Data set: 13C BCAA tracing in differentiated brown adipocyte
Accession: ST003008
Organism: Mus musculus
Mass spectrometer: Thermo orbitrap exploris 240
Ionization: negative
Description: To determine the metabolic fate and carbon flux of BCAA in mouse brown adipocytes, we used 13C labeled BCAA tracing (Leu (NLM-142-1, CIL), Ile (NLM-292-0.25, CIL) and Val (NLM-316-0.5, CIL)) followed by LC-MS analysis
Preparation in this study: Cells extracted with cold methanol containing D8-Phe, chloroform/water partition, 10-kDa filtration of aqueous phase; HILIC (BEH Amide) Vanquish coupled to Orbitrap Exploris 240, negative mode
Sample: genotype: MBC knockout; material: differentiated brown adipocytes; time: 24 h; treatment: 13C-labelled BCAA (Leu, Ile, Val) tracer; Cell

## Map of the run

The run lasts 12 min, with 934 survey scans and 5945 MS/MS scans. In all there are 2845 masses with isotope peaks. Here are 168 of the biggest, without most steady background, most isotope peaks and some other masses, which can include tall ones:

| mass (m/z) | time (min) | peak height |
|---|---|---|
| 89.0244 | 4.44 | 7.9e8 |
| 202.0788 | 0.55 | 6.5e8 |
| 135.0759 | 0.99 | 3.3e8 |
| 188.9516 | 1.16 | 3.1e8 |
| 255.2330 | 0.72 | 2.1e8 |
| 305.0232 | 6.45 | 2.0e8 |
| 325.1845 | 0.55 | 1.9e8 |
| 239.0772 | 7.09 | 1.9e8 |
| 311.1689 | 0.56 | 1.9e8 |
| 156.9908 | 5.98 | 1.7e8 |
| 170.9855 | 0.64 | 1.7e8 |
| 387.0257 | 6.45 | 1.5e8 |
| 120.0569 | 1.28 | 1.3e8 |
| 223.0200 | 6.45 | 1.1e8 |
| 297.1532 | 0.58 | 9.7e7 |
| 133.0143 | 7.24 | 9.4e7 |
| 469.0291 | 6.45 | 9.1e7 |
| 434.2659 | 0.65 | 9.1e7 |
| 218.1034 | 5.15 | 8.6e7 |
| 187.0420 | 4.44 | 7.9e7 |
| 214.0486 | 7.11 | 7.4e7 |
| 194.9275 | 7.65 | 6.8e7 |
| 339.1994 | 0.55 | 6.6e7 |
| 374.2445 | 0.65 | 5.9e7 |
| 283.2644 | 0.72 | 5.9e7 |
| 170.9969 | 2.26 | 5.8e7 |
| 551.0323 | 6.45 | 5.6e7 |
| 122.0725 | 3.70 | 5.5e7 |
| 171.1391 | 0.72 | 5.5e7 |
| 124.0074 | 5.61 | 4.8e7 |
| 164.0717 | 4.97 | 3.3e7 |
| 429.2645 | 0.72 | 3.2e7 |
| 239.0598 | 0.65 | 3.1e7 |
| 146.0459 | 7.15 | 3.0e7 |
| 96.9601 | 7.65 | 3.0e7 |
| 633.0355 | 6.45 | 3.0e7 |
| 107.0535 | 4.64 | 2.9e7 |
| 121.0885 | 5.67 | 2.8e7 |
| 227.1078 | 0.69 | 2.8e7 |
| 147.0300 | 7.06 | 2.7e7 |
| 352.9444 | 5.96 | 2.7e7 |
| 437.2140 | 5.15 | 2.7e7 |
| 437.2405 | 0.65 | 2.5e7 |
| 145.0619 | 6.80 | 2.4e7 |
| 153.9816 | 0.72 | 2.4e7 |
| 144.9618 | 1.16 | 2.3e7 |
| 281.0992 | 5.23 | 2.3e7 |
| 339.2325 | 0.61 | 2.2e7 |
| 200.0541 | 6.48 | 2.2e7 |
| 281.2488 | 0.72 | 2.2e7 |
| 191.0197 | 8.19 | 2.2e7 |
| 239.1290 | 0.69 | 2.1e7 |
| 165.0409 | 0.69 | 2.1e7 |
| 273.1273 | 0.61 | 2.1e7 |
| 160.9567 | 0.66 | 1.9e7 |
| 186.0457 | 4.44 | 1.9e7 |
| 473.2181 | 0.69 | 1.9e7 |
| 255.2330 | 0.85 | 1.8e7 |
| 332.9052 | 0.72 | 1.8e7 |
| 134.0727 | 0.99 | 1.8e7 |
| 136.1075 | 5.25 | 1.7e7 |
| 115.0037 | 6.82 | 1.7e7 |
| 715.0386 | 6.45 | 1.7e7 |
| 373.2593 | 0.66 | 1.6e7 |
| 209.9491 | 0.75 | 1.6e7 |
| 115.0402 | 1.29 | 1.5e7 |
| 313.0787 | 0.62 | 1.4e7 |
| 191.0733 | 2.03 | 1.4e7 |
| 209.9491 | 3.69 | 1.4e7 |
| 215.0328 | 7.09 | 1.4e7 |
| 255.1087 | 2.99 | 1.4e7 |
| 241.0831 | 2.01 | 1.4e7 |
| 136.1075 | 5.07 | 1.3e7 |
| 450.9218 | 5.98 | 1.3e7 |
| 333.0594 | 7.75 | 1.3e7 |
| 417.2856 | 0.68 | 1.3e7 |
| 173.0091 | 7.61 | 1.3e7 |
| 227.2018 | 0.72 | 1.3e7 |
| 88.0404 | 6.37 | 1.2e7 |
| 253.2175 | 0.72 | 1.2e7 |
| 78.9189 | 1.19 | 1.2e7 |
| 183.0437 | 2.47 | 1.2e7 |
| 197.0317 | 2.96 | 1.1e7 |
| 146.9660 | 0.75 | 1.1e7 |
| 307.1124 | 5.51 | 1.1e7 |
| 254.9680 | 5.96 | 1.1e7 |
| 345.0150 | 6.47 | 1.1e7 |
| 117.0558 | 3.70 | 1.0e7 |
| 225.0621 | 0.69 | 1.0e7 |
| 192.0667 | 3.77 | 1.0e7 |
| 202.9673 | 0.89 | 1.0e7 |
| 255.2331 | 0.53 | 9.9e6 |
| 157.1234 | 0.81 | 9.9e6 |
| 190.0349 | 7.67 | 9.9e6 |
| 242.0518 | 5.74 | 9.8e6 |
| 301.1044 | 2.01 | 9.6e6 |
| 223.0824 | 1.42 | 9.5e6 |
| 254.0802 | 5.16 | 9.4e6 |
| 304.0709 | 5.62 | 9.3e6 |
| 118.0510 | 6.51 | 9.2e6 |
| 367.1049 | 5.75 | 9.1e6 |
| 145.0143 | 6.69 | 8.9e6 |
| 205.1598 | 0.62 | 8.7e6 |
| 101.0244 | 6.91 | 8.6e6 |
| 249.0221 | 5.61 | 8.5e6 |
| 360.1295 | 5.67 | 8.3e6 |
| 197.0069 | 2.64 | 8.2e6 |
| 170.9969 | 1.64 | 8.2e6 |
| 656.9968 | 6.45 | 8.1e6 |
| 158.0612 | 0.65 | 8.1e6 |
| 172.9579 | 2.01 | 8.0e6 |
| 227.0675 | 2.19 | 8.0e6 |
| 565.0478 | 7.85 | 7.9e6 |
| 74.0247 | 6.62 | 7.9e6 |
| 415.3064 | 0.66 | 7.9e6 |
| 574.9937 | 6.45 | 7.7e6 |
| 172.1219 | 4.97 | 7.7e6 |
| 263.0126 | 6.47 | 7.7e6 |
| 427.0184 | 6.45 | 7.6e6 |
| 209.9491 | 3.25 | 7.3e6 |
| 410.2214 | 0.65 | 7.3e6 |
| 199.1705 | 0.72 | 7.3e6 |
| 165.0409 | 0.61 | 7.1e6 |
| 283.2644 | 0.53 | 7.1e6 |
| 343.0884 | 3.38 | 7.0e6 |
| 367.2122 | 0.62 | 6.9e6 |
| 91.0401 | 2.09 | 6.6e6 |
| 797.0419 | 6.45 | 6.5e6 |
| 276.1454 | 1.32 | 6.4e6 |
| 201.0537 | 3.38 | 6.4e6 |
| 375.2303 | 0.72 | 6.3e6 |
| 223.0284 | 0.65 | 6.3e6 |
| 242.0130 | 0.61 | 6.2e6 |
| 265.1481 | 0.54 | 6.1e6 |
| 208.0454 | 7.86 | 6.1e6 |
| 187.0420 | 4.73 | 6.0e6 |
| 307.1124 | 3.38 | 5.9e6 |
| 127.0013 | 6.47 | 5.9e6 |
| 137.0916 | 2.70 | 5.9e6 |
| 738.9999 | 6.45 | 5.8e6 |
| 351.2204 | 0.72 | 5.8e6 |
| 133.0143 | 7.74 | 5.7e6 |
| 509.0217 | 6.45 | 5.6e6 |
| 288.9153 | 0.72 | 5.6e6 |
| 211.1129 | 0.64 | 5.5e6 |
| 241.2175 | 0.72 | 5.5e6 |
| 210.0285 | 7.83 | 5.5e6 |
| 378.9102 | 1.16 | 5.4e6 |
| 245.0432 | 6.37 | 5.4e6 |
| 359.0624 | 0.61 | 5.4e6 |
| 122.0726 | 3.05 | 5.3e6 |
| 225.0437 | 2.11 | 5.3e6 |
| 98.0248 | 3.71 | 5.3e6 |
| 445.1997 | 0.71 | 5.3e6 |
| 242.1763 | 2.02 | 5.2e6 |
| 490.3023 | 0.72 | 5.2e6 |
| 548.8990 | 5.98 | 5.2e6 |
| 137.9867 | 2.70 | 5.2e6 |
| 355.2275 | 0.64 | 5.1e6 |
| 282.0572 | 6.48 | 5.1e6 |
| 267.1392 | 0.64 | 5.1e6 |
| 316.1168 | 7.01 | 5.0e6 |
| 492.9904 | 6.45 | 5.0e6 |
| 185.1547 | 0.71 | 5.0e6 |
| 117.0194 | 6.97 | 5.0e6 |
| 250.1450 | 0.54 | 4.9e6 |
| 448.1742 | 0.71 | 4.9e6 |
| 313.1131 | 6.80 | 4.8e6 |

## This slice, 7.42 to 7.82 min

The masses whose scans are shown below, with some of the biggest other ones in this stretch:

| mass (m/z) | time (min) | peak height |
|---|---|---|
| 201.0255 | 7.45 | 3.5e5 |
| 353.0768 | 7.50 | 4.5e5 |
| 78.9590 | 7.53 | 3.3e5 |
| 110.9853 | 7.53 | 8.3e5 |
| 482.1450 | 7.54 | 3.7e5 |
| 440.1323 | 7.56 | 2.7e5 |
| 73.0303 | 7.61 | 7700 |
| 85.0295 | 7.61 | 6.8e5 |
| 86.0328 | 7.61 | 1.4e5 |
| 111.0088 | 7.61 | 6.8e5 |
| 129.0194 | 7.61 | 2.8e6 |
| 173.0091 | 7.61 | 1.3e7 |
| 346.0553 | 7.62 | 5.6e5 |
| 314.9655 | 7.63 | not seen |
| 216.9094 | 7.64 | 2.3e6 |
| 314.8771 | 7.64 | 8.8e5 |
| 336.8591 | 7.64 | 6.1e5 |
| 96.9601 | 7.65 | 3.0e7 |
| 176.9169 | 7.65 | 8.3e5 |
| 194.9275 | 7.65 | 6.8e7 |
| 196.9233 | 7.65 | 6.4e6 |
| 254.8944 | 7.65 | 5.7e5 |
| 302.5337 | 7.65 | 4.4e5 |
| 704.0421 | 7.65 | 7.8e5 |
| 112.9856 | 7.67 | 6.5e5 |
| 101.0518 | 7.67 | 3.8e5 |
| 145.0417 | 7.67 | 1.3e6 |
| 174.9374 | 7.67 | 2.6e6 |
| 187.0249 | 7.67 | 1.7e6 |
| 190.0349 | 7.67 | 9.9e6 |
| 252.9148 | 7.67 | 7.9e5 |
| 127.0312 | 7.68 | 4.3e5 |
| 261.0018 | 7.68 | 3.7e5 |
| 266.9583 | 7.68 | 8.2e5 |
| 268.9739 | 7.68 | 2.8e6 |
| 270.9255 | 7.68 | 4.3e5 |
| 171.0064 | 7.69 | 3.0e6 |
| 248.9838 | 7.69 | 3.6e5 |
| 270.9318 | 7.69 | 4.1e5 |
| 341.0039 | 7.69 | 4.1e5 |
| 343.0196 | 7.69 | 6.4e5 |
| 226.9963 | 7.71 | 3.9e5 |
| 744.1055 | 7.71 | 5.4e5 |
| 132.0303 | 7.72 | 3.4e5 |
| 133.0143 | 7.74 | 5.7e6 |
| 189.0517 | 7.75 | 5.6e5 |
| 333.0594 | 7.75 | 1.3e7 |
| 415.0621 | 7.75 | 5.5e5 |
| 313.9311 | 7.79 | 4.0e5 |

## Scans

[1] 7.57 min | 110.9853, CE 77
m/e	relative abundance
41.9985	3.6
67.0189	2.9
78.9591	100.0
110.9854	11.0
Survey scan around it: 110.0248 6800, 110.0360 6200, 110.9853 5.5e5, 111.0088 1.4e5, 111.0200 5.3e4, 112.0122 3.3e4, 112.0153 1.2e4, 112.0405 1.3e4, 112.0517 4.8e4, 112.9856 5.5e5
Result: Likely Methyl dihydrogen phosphate, COP(=O)(O)O (CH5O4P, [M-H]-).
Fragment ions: 110.9854 CH4O4P- (precursor); 78.9591 O3P- metaphosphate
Possible structures for CH5O4P [M-H]- (probability): 0.80 Methyl dihydrogen phosphate, COP(=O)(O)O; 0.20 none of these

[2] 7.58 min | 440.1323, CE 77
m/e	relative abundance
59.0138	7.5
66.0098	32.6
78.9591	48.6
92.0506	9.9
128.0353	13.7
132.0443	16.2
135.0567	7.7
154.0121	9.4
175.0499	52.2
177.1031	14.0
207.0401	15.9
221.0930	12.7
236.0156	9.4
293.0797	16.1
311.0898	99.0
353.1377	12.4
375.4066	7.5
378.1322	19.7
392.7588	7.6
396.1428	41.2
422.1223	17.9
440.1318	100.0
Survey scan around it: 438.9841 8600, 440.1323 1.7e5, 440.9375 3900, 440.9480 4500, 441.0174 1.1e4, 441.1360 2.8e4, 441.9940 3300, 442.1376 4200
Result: Likely folic acid, Nc1nc(=O)c2nc(CNc3ccc(C(=O)NC(CCC(=O)O)C(=O)O)cc3)cnc2[nH]1 (C19H19N7O6, [M-H]-). Class: Carboxylic acids and derivatives. This scan alone may not settle the call.
Fragment ions: 440.1318 C19H18N7O6- (precursor); 422.1223 C19H16N7O5- (H2O lost); 396.1428 C18H18N7O4- (CO2 lost); 378.1322 C18H16N7O3- (CH2O3 lost); 353.1377 C17H17N6O3- (C2HNO3 lost); 311.0898 C14H11N6O3-; 293.0797 C14H9N6O2- from *C(=O)c1ccc(NCc2cnc3[nH]c(N)nc(=O)c3n2)cc1; 221.0930 C11H13N2O3-; 207.0401 C7H5N5O3-•; 177.1031 C10H13N2O-; 175.0499 C7H5N5O-•; 135.0567 C7H7N2O-; 132.0443 C6H4N4-•; 128.0353 C5H6NO3-; 92.0506 C6H6N-; 59.0138 C2H3O2- acetate or sugar cross-ring ion
Possible structures for C19H19N7O6 [M-H]- (probability): 0.72 folic acid, Nc1nc(=O)c2nc(CNc3ccc(C(=O)NC(CCC(=O)O)C(=O)O)cc3)cnc2[nH]1; 0.08 Nc1nc2ncc(CNc3ccc(C(=O)C(CC(N)C(=O)O)C(=O)O)cc3)nc2c(=O)[nH]1; 0.03 Nc1nc2nc(CNc3ccc(C(=O)NC(CCC(=O)O)C(=O)O)cc3)cnc2c(=O)[nH]1; 0.17 none of these

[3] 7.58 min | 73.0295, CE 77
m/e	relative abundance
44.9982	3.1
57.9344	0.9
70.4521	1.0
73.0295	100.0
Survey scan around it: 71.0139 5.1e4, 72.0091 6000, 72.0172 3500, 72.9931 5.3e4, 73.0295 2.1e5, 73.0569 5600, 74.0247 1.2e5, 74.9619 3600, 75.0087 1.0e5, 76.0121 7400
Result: Ion formula C3H5O2-; adduct and structure open.
Fragment ions: 73.0295 C3H5O2- (precursor); 44.9982 CHO2- (C2H4 lost)
Possible structures for C3H6O2 [M-H]- (probability): 0.10 propionate, CCC(=O)O; 0.04 Hydroxyacetone, CC(=O)CO; 0.03 Methyl acetate, COC(C)=O; 0.83 none of these

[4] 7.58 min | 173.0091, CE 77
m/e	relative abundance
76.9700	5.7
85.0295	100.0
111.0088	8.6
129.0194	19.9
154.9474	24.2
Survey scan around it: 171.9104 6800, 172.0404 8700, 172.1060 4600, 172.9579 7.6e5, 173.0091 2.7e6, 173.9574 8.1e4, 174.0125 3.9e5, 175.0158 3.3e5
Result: Likely Aconitic acid, O=C(O)C=C(CC(=O)O)C(=O)O (C6H6O6, [M-H]-).
Fragment ions: 129.0194 C5H5O4- (CO2 lost); 111.0088 C5H3O3- (CH2O3 lost); 85.0295 C4H5O2- (C2O4 lost)
Possible structures for C6H6O6 [M-H]- (probability): 0.86 Aconitic acid, O=C(O)C=C(CC(=O)O)C(=O)O; 0.14 none of these

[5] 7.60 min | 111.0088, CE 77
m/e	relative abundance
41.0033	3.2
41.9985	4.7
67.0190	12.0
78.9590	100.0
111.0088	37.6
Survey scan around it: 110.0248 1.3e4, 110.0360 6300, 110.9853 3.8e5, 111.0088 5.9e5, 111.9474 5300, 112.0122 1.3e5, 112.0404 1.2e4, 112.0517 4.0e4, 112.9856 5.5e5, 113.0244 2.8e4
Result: Losses from the precursor: CO2 to 67.0190. Fragments with one fitting formula: 67.0190 C4H3O-. No confident formula. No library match.

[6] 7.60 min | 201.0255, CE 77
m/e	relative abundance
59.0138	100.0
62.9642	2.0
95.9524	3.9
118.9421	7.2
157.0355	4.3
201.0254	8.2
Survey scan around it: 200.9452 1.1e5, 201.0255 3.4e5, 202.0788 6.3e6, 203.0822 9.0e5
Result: Ranked ion formulas (unconfirmed): C5H13O4S2- 0.14. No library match.

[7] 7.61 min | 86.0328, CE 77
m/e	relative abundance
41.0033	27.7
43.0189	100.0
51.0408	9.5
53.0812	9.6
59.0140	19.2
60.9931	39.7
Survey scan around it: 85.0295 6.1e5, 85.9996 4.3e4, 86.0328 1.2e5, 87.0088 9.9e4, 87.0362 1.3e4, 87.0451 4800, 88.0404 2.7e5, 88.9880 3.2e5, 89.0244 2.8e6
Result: Likely formula C4H6O2 ([M-H]-, ion C4H5O2-). What was isolated is the M+1 isotope of that ion.

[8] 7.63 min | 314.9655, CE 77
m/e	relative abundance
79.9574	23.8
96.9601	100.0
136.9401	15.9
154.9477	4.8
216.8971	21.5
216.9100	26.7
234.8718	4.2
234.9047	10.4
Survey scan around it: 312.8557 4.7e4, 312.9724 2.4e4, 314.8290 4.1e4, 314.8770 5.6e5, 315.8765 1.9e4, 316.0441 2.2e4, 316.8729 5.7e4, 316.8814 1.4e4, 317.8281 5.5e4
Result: Likely inorganic or metal-containing ion.

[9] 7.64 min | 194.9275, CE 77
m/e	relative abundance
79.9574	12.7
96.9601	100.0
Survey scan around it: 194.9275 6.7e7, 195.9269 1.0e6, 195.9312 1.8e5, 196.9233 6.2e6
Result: Likely inorganic or metal-containing ion. This scan alone may not settle the call.

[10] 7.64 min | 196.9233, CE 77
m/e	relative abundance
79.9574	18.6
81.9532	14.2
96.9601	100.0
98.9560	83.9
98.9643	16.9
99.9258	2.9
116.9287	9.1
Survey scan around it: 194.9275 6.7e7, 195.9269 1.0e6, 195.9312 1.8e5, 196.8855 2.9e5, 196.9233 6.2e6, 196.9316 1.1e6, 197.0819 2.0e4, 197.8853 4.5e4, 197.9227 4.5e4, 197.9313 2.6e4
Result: Likely inorganic or metal-containing ion.

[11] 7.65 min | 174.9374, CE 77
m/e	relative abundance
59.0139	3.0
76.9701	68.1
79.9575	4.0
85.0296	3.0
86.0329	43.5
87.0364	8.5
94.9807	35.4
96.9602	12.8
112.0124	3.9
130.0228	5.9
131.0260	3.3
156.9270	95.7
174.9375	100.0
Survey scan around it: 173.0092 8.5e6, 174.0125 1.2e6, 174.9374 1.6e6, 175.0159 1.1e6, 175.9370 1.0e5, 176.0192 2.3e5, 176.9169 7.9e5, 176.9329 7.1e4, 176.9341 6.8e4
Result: Likely inorganic or metal-containing ion. This scan alone may not settle the call.

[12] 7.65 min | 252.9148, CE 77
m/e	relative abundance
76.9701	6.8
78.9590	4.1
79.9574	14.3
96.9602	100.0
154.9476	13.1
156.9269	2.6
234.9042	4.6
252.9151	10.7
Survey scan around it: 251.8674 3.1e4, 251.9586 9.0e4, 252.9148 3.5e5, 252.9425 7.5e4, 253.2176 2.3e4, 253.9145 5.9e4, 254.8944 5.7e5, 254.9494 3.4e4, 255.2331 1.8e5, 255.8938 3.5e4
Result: Likely inorganic or metal-containing ion.

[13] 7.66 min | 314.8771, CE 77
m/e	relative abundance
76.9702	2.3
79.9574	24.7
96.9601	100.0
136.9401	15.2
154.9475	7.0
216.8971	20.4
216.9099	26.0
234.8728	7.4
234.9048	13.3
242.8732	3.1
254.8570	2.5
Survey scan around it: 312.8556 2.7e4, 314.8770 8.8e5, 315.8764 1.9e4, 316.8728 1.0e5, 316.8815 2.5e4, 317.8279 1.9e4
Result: Likely inorganic or metal-containing ion.

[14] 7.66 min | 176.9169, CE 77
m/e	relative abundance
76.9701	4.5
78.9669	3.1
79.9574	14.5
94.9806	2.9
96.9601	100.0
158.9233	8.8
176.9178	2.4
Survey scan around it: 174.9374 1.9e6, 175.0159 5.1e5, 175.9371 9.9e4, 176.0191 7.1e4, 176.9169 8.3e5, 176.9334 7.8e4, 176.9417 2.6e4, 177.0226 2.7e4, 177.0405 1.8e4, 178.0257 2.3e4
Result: Likely inorganic or metal-containing ion.

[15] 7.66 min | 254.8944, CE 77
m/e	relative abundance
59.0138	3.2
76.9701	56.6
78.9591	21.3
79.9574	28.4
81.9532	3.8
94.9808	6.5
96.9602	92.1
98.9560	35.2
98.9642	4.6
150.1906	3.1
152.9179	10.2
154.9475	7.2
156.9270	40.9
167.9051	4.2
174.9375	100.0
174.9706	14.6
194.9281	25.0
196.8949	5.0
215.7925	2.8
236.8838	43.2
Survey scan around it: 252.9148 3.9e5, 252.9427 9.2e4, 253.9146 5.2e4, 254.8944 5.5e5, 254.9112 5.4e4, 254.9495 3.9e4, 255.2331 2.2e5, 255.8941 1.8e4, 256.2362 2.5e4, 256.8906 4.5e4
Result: Likely inorganic or metal-containing ion.

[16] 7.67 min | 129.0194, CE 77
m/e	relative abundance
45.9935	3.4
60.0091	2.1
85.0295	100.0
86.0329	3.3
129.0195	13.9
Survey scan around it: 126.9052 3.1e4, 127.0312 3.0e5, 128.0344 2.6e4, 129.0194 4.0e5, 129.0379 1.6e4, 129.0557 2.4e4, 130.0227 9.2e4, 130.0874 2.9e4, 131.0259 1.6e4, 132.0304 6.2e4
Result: Appears at about the same time as scan 4, whose fragments include this mass, so it may be a piece broken off in the ion source. From this scan alone: Losses from the precursor: CO2 to 85.0295. Fragments with one fitting formula: 85.0295 C4H5O2-. No confident formula. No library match.

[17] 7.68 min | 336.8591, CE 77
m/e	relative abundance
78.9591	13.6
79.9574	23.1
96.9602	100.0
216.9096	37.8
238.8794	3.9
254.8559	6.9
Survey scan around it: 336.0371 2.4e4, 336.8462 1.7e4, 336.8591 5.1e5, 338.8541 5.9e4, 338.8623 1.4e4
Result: Likely inorganic or metal-containing ion.

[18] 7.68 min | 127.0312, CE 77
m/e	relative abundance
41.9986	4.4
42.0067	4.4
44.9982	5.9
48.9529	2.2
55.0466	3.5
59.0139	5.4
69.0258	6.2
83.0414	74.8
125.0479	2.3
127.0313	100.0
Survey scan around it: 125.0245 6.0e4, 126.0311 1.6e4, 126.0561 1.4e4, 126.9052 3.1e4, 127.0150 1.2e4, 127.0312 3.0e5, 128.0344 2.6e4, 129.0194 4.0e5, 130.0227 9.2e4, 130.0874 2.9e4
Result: Losses from the precursor: CO2 to 83.0414. No confident formula. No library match.

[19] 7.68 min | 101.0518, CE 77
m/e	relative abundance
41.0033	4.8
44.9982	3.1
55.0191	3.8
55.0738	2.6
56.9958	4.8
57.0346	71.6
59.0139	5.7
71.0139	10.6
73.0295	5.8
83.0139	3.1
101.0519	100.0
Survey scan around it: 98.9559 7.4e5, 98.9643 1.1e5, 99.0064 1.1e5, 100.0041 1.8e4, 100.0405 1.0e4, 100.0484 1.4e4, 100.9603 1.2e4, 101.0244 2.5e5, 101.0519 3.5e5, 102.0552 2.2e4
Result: No confident formula. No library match.

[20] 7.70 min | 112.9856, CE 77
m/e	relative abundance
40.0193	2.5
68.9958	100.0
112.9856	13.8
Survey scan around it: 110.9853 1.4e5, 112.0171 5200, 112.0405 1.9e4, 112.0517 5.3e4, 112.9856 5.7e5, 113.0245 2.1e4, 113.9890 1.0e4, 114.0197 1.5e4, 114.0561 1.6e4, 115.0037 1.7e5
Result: [M-H]- of C2HF3O2; best candidate, uncertain: Trifluoroacetic acid, O=C(O)C(F)(F)F.
Fragment ions: 112.9856 C2F3O2- (precursor); 68.9958 CF3- (CO2 lost)
Possible structures for C2HF3O2 [M-H]- (probability): 0.60 Trifluoroacetic acid, O=C(O)C(F)(F)F; 0.07 2,2-difluoro-2-hydroxyacetyl fluoride, O=C(F)C(O)(F)F; 0.04 3,3,4-trifluorodioxetane, FC1OOC1(F)F; 0.29 none of these

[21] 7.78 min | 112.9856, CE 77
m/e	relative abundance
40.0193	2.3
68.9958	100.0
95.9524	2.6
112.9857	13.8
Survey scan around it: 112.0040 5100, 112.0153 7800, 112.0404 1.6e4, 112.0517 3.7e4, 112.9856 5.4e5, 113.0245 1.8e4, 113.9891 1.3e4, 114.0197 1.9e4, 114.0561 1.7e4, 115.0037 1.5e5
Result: [M-H]- of C2HF3O2; best candidate, uncertain: Trifluoroacetic acid, O=C(O)C(F)(F)F.
Fragment ions: 112.9857 C2F3O2- (precursor); 68.9958 CF3- (CO2 lost)
Possible structures for C2HF3O2 [M-H]- (probability): 0.60 Trifluoroacetic acid, O=C(O)C(F)(F)F; 0.07 2,2-difluoro-2-hydroxyacetyl fluoride, O=C(F)C(O)(F)F; 0.04 3,3,4-trifluorodioxetane, FC1OOC1(F)F; 0.29 none of these

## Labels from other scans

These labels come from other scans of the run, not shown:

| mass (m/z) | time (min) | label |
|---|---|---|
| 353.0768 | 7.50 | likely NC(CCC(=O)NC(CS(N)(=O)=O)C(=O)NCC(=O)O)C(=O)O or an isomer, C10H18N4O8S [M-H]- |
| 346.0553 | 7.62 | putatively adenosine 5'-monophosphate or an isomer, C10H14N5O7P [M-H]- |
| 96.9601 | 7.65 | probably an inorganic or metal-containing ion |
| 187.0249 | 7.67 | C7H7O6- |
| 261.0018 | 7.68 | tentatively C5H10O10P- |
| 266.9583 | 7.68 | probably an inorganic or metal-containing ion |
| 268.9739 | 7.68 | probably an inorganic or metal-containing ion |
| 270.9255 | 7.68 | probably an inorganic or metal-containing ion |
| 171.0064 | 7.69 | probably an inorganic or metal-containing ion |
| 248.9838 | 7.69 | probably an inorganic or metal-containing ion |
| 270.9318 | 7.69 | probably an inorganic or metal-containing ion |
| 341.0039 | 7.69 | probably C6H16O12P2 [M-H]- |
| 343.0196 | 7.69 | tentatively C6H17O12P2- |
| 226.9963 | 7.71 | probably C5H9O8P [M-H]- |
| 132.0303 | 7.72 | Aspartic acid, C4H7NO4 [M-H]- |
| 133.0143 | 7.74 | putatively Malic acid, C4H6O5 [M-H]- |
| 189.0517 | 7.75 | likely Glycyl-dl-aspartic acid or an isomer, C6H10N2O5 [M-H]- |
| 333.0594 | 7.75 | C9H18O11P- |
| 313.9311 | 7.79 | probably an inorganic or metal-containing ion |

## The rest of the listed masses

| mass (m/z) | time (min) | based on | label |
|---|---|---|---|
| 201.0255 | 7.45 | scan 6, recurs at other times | unknown (perhaps background, or a peak's tail) |
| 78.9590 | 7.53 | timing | probably an in-source fragment of the molecule that gives 110.9853 (likely Methyl dihydrogen phosphate) |
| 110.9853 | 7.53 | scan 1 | likely Methyl dihydrogen phosphate, CH5O4P [M-H]- |
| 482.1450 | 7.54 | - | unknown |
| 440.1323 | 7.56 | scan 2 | likely folic acid, C19H19N7O6 [M-H]- |
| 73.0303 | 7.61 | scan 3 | C3H5O2- |
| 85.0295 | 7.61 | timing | probably an in-source fragment of the molecule that gives 173.0091 (likely Aconitic acid) |
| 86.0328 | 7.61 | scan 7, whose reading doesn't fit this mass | unknown |
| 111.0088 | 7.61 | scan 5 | unknown |
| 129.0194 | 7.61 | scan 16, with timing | probably an in-source fragment of the molecule that gives 173.0091 (likely Aconitic acid) |
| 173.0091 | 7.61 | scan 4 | likely Aconitic acid, C6H6O6 [M-H]- |
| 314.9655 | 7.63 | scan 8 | probably an inorganic or metal-containing ion (not in the survey scan, so doubtful) |
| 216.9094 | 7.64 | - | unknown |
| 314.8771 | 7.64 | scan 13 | probably an inorganic or metal-containing ion |
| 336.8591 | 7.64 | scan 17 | probably an inorganic or metal-containing ion |
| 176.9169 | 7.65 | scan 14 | probably an inorganic or metal-containing ion |
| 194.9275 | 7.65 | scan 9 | probably an inorganic or metal-containing ion |
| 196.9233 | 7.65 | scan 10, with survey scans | probably an isotope peak of 194.9275 |
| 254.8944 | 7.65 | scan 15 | probably an inorganic or metal-containing ion |
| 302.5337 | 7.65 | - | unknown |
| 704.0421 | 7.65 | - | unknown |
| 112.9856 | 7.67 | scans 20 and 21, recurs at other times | tentatively Trifluoroacetic acid, C2HF3O2 [M-H]-, usually a lab contaminant (perhaps background, or a peak's tail) |
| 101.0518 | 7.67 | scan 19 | unknown |
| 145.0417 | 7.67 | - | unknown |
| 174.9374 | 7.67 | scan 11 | probably an inorganic or metal-containing ion |
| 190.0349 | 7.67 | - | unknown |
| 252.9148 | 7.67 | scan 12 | probably an inorganic or metal-containing ion |
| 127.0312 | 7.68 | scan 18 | unknown |
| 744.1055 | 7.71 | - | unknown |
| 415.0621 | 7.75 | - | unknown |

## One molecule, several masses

- At 7.53 min, 2 masses probably come from one molecule, likely Methyl dihydrogen phosphate (CH5O4P): 110.9853 [M-H]- and 78.9590 fragment.
- At 7.61 min, 3 masses probably come from one molecule, likely Aconitic acid (C6H6O6): 173.0091 [M-H]-, 85.0295 fragment and 129.0194 fragment.